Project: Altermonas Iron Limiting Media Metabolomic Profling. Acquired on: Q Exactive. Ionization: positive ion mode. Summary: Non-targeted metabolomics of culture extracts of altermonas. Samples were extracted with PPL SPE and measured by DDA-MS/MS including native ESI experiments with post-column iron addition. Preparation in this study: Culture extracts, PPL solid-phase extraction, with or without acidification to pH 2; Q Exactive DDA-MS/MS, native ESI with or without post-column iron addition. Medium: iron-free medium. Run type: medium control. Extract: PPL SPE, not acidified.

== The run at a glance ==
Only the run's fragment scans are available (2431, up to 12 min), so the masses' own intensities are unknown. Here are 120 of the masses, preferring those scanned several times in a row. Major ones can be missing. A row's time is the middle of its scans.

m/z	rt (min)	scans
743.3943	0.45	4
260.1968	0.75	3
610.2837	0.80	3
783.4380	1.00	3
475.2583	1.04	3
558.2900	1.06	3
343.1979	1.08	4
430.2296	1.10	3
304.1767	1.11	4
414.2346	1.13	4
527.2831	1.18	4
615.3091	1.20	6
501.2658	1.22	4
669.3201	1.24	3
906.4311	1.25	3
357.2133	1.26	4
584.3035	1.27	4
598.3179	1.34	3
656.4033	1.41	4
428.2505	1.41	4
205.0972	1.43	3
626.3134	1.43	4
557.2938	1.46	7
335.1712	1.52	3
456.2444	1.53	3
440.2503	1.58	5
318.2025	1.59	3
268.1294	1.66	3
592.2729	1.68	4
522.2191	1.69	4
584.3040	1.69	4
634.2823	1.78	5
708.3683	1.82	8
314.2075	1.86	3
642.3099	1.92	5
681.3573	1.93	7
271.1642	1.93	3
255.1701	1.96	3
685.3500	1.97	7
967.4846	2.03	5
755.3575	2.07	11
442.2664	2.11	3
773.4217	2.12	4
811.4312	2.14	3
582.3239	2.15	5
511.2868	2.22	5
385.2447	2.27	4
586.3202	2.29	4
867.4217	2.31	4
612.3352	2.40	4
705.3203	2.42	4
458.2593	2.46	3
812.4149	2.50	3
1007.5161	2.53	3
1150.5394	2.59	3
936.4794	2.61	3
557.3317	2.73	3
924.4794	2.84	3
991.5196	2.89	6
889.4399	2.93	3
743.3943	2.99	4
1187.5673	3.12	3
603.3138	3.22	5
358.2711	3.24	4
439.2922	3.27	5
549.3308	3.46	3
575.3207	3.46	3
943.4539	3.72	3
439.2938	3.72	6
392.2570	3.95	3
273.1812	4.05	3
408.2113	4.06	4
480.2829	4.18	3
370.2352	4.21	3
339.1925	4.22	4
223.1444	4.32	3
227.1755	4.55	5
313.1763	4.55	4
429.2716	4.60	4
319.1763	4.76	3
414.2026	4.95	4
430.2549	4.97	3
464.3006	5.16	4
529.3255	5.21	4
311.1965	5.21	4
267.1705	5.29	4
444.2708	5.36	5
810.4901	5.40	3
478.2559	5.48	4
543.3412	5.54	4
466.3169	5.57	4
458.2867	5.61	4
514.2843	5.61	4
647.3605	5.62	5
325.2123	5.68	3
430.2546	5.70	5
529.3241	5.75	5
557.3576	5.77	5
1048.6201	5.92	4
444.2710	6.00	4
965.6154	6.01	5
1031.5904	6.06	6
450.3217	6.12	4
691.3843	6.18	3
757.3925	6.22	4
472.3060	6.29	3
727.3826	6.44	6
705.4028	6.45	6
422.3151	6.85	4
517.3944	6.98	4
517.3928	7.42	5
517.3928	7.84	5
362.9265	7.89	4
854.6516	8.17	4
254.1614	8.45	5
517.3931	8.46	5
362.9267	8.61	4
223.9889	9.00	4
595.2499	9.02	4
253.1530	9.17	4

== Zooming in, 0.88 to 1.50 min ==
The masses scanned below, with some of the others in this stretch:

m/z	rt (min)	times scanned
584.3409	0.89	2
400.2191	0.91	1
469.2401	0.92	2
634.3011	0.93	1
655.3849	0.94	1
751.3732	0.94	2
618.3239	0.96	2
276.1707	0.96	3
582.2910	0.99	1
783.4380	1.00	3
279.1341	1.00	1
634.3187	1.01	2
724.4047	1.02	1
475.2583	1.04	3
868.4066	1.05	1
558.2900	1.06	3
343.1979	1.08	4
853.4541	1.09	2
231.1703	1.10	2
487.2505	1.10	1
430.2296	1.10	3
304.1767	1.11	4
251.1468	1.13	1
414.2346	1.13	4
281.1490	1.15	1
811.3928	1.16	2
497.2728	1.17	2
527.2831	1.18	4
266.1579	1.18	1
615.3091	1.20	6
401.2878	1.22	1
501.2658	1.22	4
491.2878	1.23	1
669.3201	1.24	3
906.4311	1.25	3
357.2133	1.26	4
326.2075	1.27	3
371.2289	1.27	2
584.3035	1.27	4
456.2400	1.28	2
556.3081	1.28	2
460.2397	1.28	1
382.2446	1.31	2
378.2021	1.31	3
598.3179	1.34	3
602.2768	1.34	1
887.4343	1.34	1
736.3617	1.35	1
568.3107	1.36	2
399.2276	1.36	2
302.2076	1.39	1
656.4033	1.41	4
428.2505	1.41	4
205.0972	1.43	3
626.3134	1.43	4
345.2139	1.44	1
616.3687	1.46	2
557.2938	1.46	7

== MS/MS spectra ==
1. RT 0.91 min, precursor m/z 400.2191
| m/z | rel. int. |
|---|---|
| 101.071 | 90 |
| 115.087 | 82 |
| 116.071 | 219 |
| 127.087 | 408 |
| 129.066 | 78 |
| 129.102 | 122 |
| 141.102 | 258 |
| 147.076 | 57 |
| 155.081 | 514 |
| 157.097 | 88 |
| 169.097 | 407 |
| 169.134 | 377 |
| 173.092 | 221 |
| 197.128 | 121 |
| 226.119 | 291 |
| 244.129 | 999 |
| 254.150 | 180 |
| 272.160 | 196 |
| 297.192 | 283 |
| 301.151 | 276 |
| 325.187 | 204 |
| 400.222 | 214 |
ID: Ion C17H30N5O6+, likely [M+H]+ of C17H29N5O6; structure open. (p = 0.96).
Annotated peaks:
  101.071 C4H9N2O+
  115.087 C5H11N2O+
  116.071 C5H10NO2+
  127.087 C6H11N2O+
  129.066 C5H9N2O2+
  129.102 C6H13N2O+
  141.102 C7H13N2O+
  147.076 C5H11N2O3+
  155.081 C7H11N2O2+
  157.097 C7H13N2O2+
  169.097 C8H13N2O2+
  169.134 C9H17N2O+
  173.092 C7H13N2O3+
  197.128 C10H17N2O2+
  226.119 C10H16N3O3+
  244.129 C10H18N3O4+
  254.150 C12H20N3O3+
  272.160 C12H22N3O4+
  297.192 C14H25N4O3+
  301.151 C12H21N4O5+ loss of C5H9NO
  325.187 C15H25N4O4+ loss of C2H5NO2
  400.222 C17H30N5O6+ (precursor)
Candidates for C17H29N5O6 [M+H]+, with the chance of each:
  0.23 CC(NC(=O)C1CCCN1C(=O)CNC(=O)C(N)C(C)C)C(=O)NCC(=O)O (in silico)
  0.77 not listed

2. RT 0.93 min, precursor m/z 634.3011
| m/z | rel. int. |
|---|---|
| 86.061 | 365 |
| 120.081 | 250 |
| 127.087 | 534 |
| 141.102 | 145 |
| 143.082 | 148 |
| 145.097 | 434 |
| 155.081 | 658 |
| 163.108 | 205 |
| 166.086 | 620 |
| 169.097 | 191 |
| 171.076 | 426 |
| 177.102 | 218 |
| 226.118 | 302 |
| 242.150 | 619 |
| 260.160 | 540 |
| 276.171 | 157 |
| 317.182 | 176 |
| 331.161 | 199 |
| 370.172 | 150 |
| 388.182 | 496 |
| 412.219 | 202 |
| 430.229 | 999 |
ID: Fragments with one fitting formula: 171.076 C7H11N2O3+, 163.108 C6H15N2O3+, 145.097 C6H13N2O2+, 143.082 C6H11N2O2+, 141.102 C7H13N2O+, 127.087 C6H11N2O+, 120.081 C8H10N+, 86.061 C4H8NO+.

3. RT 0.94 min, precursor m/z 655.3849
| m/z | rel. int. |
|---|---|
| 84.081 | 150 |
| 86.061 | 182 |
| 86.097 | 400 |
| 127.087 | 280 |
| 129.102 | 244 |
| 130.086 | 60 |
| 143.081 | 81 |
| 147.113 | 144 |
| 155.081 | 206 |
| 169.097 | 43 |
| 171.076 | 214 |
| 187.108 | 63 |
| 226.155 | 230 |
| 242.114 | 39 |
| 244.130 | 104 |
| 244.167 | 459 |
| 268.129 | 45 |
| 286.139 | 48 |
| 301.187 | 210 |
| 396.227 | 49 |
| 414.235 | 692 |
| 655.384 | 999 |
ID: Fragments with one fitting formula: 171.076 C7H11N2O3+, 155.081 C7H11N2O2+, 147.113 C6H15N2O2+, 143.081 C6H11N2O2+, 130.086 C6H12NO2+, 129.102 C6H13N2O+, 127.087 C6H11N2O+, 86.097 C5H12N+, 86.061 C4H8NO+, 84.081 C5H10N+.

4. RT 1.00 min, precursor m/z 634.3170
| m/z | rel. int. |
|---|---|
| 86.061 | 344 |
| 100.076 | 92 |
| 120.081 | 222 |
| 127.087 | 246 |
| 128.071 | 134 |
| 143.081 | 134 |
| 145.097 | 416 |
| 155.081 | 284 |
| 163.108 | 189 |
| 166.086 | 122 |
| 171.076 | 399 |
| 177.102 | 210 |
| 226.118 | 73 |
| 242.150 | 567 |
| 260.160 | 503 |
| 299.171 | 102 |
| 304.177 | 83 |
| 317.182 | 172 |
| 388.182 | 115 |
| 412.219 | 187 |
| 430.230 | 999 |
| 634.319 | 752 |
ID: Ion C29H44N7O9+, likely [M+H]+ of C29H43N7O9; structure open. (p = 0.92).
Annotated peaks:
  86.061 C4H8NO+
  100.076 C5H10NO+
  120.081 C8H10N+
  127.087 C6H11N2O+
  128.071 C6H10NO2+
  143.081 C6H11N2O2+
  145.097 C6H13N2O2+
  155.081 C7H11N2O2+
  163.108 C6H15N2O3+
  166.086 C9H12NO2+
  171.076 C7H11N2O3+
  177.102 C10H13N2O+
  226.118 C10H16N3O3+
  242.150 C11H20N3O3+
  260.160 C11H22N3O4+
  317.182 C13H25N4O5+
  388.182 C15H26N5O7+
  412.219 C18H30N5O6+
  430.230 C18H32N5O7+
  634.319 C29H44N7O9+ (precursor)

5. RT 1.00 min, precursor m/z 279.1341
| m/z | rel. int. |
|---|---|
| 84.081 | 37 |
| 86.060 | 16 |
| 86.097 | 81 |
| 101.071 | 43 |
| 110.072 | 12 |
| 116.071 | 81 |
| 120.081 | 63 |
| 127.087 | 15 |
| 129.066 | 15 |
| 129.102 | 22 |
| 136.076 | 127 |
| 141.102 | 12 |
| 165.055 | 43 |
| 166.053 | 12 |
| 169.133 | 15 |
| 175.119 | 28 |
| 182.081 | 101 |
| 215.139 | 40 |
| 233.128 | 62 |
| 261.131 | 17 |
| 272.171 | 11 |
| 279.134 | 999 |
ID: Ion C14H19N2O4+, likely [M+H]+ of C14H18N2O4; structure open. (p = 0.80).
Annotated peaks:
  84.081 C5H10N+
  86.060 C4H8NO+
  86.097 C5H12N+
  101.071 C4H9N2O+
  116.071 C5H10NO2+
  120.081 C8H10N+
  127.087 C6H11N2O+
  129.066 C5H9N2O2+
  129.102 C6H13N2O+
  136.076 C8H10NO+
  141.102 C7H13N2O+
  165.055 C9H9O3+
  182.081 C9H12NO3+ loss of C5H7NO
  233.128 C13H17N2O2+ loss of CH2O2
  279.134 C14H19N2O4+ (precursor)

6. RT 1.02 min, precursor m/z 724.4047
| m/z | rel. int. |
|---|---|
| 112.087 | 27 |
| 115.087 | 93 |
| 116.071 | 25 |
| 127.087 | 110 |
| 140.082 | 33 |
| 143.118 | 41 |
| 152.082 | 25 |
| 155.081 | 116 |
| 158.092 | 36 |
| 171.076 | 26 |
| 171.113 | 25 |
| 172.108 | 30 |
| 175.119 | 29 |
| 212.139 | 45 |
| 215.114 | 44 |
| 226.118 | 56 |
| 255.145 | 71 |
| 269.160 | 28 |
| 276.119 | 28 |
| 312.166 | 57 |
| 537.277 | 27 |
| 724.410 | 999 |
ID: Fragments with one fitting formula: 172.108 C7H14N3O2+, 171.113 C8H15N2O2+, 171.076 C7H11N2O3+, 158.092 C6H12N3O2+, 155.081 C7H11N2O2+, 152.082 C7H10N3O+, 143.118 C7H15N2O+, 140.082 C6H10N3O+, 127.087 C6H11N2O+, 116.071 C5H10NO2+, 115.087 C5H11N2O+.

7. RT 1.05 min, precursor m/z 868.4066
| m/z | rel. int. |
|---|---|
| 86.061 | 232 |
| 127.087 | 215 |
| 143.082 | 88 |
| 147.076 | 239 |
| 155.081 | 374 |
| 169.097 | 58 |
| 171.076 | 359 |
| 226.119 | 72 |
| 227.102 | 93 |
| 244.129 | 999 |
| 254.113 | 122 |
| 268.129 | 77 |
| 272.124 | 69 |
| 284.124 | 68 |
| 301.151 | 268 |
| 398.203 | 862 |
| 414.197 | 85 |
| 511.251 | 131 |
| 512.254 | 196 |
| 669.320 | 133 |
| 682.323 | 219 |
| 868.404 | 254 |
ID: Fragments with one fitting formula: 171.076 C7H11N2O3+, 155.081 C7H11N2O2+, 147.076 C5H11N2O3+, 143.082 C6H11N2O2+, 127.087 C6H11N2O+, 86.061 C4H8NO+.

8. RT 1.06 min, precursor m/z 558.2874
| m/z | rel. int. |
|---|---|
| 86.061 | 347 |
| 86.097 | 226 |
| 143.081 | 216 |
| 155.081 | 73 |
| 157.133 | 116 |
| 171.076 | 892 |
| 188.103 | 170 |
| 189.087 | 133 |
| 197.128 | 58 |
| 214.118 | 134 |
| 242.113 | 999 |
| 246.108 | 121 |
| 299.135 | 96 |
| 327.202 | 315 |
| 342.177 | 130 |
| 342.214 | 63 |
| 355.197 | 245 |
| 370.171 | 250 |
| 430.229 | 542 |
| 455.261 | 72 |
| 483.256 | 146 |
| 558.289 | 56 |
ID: Ion C23H40N7O9+, likely [M+H]+ of C23H39N7O9; structure open. (p = 0.93).
Annotated peaks:
  86.061 C4H8NO+
  86.097 C5H12N+
  143.081 C6H11N2O2+
  155.081 C7H11N2O2+
  157.133 C8H17N2O+
  171.076 C7H11N2O3+
  188.103 C7H14N3O3+
  189.087 C7H13N2O4+
  197.128 C10H17N2O2+
  214.118 C9H16N3O3+
  242.113 C10H16N3O4+
  246.108 C9H16N3O5+
  299.135 C12H19N4O5+
  370.171 C15H24N5O6+
  430.229 C18H32N5O7+
  455.261 C20H35N6O6+
  483.256 C21H35N6O7+ loss of C2H5NO2
  558.289 C23H40N7O9+ (precursor)

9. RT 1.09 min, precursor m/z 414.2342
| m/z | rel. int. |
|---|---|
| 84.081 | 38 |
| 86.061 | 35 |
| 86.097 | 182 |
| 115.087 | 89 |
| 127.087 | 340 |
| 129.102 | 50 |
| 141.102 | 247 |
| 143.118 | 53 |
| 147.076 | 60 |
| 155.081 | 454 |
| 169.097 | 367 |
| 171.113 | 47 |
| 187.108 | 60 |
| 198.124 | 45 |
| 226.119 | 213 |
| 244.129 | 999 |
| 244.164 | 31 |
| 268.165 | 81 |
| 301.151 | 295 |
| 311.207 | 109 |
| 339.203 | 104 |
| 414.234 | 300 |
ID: Ion C18H32N5O6+, likely [M+H]+ of C18H31N5O6; structure open. (p = 1.00).
Annotated peaks:
  86.097 C5H12N+
  115.087 C5H11N2O+
  127.087 C6H11N2O+
  129.102 C6H13N2O+
  141.102 C7H13N2O+
  143.118 C7H15N2O+
  147.076 C5H11N2O3+
  155.081 C7H11N2O2+
  169.097 C8H13N2O2+
  171.113 C8H15N2O2+
  187.108 C8H15N2O3+
  198.124 C9H16N3O2+
  226.119 C10H16N3O3+
  244.129 C10H18N3O4+
  268.165 C13H22N3O3+
  301.151 C12H21N4O5+
  311.207 C15H27N4O3+
  339.203 C16H27N4O4+ loss of C2H5NO2
  414.234 C18H32N5O6+ (precursor)

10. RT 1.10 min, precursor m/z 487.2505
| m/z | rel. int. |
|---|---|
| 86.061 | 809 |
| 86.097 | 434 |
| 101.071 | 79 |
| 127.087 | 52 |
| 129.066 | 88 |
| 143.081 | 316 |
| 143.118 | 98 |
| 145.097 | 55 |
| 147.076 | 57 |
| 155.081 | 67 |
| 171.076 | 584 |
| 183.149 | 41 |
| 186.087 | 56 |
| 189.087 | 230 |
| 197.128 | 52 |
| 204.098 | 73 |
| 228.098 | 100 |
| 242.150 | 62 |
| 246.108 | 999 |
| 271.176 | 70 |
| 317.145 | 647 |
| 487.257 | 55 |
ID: Ion C20H35N6O8+, likely [M+H]+ of C20H34N6O8; structure open. (p = 0.96).
Annotated peaks:
  86.061 C4H8NO+
  86.097 C5H12N+
  101.071 C4H9N2O+
  127.087 C6H11N2O+
  129.066 C5H9N2O2+
  143.081 C6H11N2O2+
  143.118 C7H15N2O+
  145.097 C6H13N2O2+
  147.076 C5H11N2O3+
  155.081 C7H11N2O2+
  171.076 C7H11N2O3+
  183.149 C10H19N2O+
  186.087 C7H12N3O3+
  189.087 C7H13N2O4+
  197.128 C10H17N2O2+
  204.098 C7H14N3O4+
  228.098 C9H14N3O4+
  242.150 C11H20N3O3+
  246.108 C9H16N3O5+
  271.176 C12H23N4O3+
  317.145 C12H21N4O6+

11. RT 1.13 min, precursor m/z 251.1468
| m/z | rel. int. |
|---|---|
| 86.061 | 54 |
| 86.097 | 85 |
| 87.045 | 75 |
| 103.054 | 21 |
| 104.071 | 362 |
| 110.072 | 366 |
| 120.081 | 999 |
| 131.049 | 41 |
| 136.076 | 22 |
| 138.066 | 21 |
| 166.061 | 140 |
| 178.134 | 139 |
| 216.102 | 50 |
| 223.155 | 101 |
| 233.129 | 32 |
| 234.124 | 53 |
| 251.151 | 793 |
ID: Fragments with one fitting formula: 104.071 C4H10NO2+, 86.097 C5H12N+, 86.061 C4H8NO+.

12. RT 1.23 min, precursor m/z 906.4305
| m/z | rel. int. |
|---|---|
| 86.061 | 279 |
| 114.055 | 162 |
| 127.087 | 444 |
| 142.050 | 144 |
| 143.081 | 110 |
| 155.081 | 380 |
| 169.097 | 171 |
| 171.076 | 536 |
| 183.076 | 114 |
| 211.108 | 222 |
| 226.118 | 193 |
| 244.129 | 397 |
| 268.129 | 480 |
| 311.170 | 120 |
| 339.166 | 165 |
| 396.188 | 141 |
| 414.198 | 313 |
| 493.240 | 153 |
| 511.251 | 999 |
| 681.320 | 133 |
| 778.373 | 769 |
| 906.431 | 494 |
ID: Ion formula probably C39H60N11O14+. (p = 0.52).
Annotated peaks:
  86.061 C4H8NO+
  114.055 C5H8NO2+
  127.087 C6H11N2O+
  142.050 C6H8NO3+
  143.081 C6H11N2O2+
  155.081 C7H11N2O2+
  169.097 C8H13N2O2+
  171.076 C7H11N2O3+
  183.076 C8H11N2O3+
  211.108 C10H15N2O3+
  226.118 C10H16N3O3+
  244.129 C10H18N3O4+
  268.129 C12H18N3O4+
  906.431 C39H60N11O14+ (precursor)

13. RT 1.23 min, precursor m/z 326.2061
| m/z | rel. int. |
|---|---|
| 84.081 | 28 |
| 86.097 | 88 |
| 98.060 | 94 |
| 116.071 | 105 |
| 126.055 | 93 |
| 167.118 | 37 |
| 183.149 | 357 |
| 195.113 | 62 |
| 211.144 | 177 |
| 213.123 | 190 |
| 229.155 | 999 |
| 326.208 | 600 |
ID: Ion C16H28N3O4+, likely [M+H]+ of C16H27N3O4; structure open. (p = 0.98).
Annotated peaks:
  86.097 C5H12N+
  98.060 C5H8NO+
  116.071 C5H10NO2+
  126.055 C6H8NO2+
  183.149 C10H19N2O+
  195.113 C10H15N2O2+
  211.144 C11H19N2O2+
  213.123 C10H17N2O3+
  229.155 C11H21N2O3+ loss of C5H7NO
  326.208 C16H28N3O4+ (precursor)
Candidates for C16H27N3O4 [M+H]+, with the chance of each:
  0.20 Pro-Ile-Pro, CCC(C)C(NC(=O)C1CCCN1)C(=O)N1CCCC1C(=O)O
  0.11 Pro-Pro-Ile, CCC(C)C(NC(=O)C1CCCN1C(=O)C1CCCN1)C(=O)O
  0.08 Pro-Leu-Pro, CC(C)CC(NC(=O)C1CCCN1)C(=O)N1CCCC1C(=O)O
  0.05 Pro-Pro-Leu, CC(C)CC(NC(=O)C1CCCN1C(=O)C1CCCN1)C(=O)O
  0.56 not listed

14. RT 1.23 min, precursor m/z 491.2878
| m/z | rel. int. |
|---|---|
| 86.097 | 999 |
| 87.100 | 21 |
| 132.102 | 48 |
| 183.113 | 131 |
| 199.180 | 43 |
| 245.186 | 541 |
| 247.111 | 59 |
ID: Ranked ion formulas (unconfirmed): C23H44N2O7P+, score 0.24. Fragments with one fitting formula: 86.097 C5H12N+.

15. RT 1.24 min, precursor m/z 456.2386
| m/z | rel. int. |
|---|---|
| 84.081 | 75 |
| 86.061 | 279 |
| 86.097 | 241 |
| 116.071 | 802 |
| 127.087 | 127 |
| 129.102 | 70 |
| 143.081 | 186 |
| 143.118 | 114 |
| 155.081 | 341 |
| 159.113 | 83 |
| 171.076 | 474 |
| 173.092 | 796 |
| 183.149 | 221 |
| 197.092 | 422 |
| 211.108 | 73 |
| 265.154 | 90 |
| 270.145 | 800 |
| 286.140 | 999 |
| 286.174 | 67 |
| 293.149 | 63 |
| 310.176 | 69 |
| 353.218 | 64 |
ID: Fragments with one fitting formula: 173.092 C7H13N2O3+, 171.076 C7H11N2O3+, 159.113 C7H15N2O2+, 143.118 C7H15N2O+, 143.081 C6H11N2O2+, 129.102 C6H13N2O+, 127.087 C6H11N2O+, 116.071 C5H10NO2+, 86.097 C5H12N+, 86.061 C4H8NO+, 84.081 C5H10N+.

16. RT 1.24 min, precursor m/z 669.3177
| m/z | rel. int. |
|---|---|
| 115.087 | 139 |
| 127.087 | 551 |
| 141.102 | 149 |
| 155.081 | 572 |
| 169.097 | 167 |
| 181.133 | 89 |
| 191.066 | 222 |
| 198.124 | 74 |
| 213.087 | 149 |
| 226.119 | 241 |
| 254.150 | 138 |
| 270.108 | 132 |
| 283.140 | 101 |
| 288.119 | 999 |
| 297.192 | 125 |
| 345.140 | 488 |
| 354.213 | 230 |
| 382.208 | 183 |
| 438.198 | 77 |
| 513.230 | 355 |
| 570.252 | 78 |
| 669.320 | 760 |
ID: Ion formula probably C28H45N8O11+. (p = 0.60).
Annotated peaks:
  115.087 C5H11N2O+
  127.087 C6H11N2O+
  141.102 C7H13N2O+
  155.081 C7H11N2O2+
  169.097 C8H13N2O2+
  181.133 C10H17N2O+
  191.066 C6H11N2O5+
  198.124 C9H16N3O2+
  213.087 C9H13N2O4+
  226.119 C10H16N3O3+
  254.150 C12H20N3O3+
  270.108 C11H16N3O5+
  288.119 C11H18N3O6+
  513.230 C21H33N6O9+
  570.252 C23H36N7O10+ loss of C5H9NO
  669.320 C28H45N8O11+ (precursor)

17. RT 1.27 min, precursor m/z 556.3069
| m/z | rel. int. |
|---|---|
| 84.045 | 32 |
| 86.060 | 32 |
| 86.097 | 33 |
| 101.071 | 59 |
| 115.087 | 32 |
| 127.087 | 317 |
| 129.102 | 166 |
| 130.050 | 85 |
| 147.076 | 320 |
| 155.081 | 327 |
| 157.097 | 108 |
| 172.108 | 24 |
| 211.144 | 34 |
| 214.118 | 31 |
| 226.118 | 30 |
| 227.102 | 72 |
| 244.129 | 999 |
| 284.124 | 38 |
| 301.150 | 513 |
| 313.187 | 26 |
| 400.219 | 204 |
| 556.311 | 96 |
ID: Ion C24H42N7O8+, likely [M+H]+ of C24H41N7O8; structure open. (p = 0.97).
Annotated peaks:
  101.071 C4H9N2O+
  127.087 C6H11N2O+
  129.102 C6H13N2O+
  130.050 C5H8NO3+
  147.076 C5H11N2O3+
  155.081 C7H11N2O2+
  157.097 C7H13N2O2+
  227.102 C10H15N2O4+
  244.129 C10H18N3O4+
  301.150 C12H21N4O5+
  400.219 C17H30N5O6+
  556.311 C24H42N7O8+ (precursor)

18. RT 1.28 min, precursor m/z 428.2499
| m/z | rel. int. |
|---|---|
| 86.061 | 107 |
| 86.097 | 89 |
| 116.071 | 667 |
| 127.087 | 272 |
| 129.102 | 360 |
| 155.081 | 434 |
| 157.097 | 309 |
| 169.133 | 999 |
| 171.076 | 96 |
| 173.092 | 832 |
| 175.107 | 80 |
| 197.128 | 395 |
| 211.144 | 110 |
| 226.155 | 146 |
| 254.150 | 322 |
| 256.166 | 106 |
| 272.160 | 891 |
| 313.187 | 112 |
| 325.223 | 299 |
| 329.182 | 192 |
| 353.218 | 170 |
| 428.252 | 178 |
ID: Ion C19H34N5O6+, likely [M+H]+ of C19H33N5O6; structure open. (p = 0.90). Likely class: Polypeptides.
Annotated peaks:
  86.061 C4H8NO+
  86.097 C5H12N+
  116.071 C5H10NO2+
  127.087 C6H11N2O+
  129.102 C6H13N2O+
  155.081 C7H11N2O2+
  157.097 C7H13N2O2+
  169.133 C9H17N2O+
  171.076 C7H11N2O3+
  173.092 C7H13N2O3+
  175.107 C7H15N2O3+
  197.128 C10H17N2O2+
  211.144 C11H19N2O2+
  226.155 C11H20N3O2+
  254.150 C12H20N3O3+
  256.166 C12H22N3O3+
  272.160 C12H22N3O4+
  313.187 C14H25N4O4+
  325.223 C16H29N4O3+
  329.182 C14H25N4O5+ loss of C5H9NO
  353.218 C17H29N4O4+ loss of C2H5NO2
  428.252 C19H34N5O6+ (precursor)
Candidates for C19H33N5O6 [M+H]+, with the chance of each:
  0.13 CC(C)C(NC(=O)CN)C(=O)NC(C(=O)NCC(=O)N1CCCC1C(=O)O)C(C)C (in silico)
  0.08 CC(C)C(N)C(=O)NCC(=O)NC(C(=O)NCC(=O)N1CCCC1C(=O)O)C(C)C (in silico)
  0.79 not listed

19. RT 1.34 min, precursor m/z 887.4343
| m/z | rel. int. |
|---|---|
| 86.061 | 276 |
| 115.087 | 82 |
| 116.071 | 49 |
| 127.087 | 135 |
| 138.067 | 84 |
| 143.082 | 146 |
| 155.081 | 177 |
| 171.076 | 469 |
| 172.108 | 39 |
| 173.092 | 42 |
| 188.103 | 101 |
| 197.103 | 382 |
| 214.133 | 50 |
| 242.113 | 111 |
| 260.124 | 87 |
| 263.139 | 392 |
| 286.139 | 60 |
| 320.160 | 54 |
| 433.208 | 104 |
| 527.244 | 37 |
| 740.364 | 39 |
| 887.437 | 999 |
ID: Fragments with one fitting formula: 173.092 C7H13N2O3+, 172.108 C7H14N3O2+, 171.076 C7H11N2O3+, 143.082 C6H11N2O2+, 127.087 C6H11N2O+, 116.071 C5H10NO2+, 115.087 C5H11N2O+, 86.061 C4H8NO+.

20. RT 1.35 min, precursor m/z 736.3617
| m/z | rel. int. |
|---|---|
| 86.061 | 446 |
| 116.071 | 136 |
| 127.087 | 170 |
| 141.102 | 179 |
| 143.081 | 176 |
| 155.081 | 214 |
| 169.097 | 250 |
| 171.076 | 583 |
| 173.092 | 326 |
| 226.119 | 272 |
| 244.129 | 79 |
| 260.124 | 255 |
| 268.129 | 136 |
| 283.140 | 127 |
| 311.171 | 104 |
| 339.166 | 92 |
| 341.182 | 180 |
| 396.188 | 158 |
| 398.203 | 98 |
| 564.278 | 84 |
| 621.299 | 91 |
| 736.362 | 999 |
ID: Ion C32H50N9O11+, likely [M+H]+ of C32H49N9O11; structure open. (p = 0.93).
Annotated peaks:
  86.061 C4H8NO+
  116.071 C5H10NO2+
  127.087 C6H11N2O+
  141.102 C7H13N2O+
  143.081 C6H11N2O2+
  155.081 C7H11N2O2+
  169.097 C8H13N2O2+
  171.076 C7H11N2O3+
  173.092 C7H13N2O3+
  226.119 C10H16N3O3+
  244.129 C10H18N3O4+
  260.124 C10H18N3O5+
  268.129 C12H18N3O4+
  621.299 C27H41N8O9+
  736.362 C32H50N9O11+ (precursor)

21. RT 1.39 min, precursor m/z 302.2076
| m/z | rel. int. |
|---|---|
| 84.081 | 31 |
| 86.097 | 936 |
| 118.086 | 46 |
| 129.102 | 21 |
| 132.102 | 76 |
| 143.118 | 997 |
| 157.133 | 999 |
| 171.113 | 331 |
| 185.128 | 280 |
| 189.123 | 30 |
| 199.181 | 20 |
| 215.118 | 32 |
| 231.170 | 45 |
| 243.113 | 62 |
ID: Ion C14H28N3O4+, likely [M+H]+ of C14H27N3O4; structure open. (p = 0.98).
Annotated peaks:
  86.097 C5H12N+
  118.086 C5H12NO2+
  132.102 C6H14NO2+
  143.118 C7H15N2O+
  157.133 C8H17N2O+
  171.113 C8H15N2O2+
  185.128 C9H17N2O2+
  231.170 C11H23N2O3+ loss of C3H5NO
Candidates for C14H27N3O4 [M+H]+, with the chance of each:
  0.09 Ala-Val-Leu, CC(C)CC(NC(=O)C(NC(=O)C(C)N)C(C)C)C(=O)O
  0.06 Ala-Val-Ile, CCC(C)C(NC(=O)C(NC(=O)C(C)N)C(C)C)C(=O)O
  0.85 not listed

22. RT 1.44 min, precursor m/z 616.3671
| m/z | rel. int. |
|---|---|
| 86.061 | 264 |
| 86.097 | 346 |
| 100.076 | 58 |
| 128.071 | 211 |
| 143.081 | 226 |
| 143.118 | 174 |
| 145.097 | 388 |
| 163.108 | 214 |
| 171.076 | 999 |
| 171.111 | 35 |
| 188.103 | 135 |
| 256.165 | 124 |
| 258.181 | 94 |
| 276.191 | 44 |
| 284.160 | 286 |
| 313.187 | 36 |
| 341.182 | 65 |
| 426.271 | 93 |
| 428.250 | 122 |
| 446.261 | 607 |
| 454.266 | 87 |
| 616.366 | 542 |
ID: Ion C27H50N7O9+, likely [M+H]+ of C27H49N7O9; structure open. (p = 0.94). Likely class: Carboxylic acids and derivatives.
Annotated peaks:
  86.061 C4H8NO+
  86.097 C5H12N+
  100.076 C5H10NO+
  128.071 C6H10NO2+
  143.081 C6H11N2O2+
  143.118 C7H15N2O+
  145.097 C6H13N2O2+
  163.108 C6H15N2O3+
  171.076 C7H11N2O3+
  188.103 C7H14N3O3+
  256.165 C12H22N3O3+
  258.181 C12H24N3O3+
  276.191 C12H26N3O4+
  284.160 C13H22N3O4+
  428.250 C19H34N5O6+
  446.261 C19H36N5O7+
  454.266 C21H36N5O6+
  616.366 C27H50N7O9+ (precursor)

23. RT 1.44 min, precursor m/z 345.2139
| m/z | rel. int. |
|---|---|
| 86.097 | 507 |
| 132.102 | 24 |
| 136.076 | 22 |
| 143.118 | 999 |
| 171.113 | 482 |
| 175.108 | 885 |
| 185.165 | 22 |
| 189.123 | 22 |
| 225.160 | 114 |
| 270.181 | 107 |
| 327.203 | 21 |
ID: Ion C15H29N4O5+, likely [M+H]+ of C15H28N4O5; structure open. (p = 0.96). Likely class: Polypeptides.
Annotated peaks:
  86.097 C5H12N+
  143.118 C7H15N2O+
  171.113 C8H15N2O2+
  175.108 C7H15N2O3+
  225.160 C12H21N2O2+
  270.181 C13H24N3O3+ loss of C2H5NO2
Candidates for C15H28N4O5 [M+H]+, with the chance of each:
  0.06 CCC(C)C(NC(=O)CN)C(=O)NCC(=O)NC(C(=O)O)C(C)C (in silico)
  0.06 CC(C)CC(NC(=O)CN)C(=O)NCC(=O)NC(C(=O)O)C(C)C (in silico)
  0.88 not listed

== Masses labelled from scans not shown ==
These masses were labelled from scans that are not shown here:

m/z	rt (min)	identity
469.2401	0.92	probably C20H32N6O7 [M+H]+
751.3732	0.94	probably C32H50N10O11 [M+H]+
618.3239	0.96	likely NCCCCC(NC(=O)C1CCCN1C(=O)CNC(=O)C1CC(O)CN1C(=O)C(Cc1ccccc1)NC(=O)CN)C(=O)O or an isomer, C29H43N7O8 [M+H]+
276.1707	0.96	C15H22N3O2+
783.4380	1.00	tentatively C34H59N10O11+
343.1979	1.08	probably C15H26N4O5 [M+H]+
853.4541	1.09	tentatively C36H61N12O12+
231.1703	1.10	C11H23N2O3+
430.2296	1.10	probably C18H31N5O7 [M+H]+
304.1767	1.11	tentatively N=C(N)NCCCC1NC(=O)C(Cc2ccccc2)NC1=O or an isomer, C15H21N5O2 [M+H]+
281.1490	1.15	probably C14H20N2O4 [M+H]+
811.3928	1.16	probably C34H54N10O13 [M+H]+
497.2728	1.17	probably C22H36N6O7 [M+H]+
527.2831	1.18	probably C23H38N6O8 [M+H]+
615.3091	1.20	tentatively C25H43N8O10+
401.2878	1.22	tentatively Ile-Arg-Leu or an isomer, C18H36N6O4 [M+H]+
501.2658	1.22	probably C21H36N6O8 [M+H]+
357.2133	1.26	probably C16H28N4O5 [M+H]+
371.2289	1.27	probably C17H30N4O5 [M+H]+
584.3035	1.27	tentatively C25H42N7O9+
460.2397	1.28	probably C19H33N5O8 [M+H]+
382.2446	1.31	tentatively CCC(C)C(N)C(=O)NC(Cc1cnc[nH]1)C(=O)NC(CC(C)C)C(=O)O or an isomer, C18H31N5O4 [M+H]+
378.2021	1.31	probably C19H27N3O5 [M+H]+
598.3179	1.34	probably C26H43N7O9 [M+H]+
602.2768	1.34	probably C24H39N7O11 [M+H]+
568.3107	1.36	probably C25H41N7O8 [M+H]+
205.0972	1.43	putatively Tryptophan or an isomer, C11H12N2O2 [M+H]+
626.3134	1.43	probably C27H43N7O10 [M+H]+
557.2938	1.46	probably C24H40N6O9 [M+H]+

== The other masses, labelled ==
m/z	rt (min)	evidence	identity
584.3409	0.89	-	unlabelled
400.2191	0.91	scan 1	probably C17H29N5O6 [M+H]+
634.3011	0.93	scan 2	unlabelled
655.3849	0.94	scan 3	unlabelled
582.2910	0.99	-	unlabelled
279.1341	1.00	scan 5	probably C14H18N2O4 [M+H]+
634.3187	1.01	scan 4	probably C29H43N7O9 [M+H]+
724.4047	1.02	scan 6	unlabelled
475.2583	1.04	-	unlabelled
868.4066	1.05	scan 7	unlabelled
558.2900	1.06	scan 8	probably C23H39N7O9 [M+H]+
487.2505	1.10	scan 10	probably C20H34N6O8 [M+H]+
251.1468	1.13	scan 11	unlabelled
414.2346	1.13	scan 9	probably C18H31N5O6 [M+H]+
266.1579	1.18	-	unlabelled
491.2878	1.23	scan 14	unlabelled
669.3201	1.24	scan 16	tentatively C28H45N8O11+
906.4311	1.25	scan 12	tentatively C39H60N11O14+
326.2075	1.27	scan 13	probably C16H27N3O4 [M+H]+
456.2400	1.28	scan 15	unlabelled
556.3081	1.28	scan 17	probably C24H41N7O8 [M+H]+
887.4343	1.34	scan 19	unlabelled
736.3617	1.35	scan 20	probably C32H49N9O11 [M+H]+
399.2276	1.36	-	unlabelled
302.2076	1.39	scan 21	probably C14H27N3O4 [M+H]+
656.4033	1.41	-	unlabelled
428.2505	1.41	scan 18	probably C19H33N5O6 [M+H]+
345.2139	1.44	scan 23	probably C15H28N4O5 [M+H]+
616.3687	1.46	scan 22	probably C27H49N7O9 [M+H]+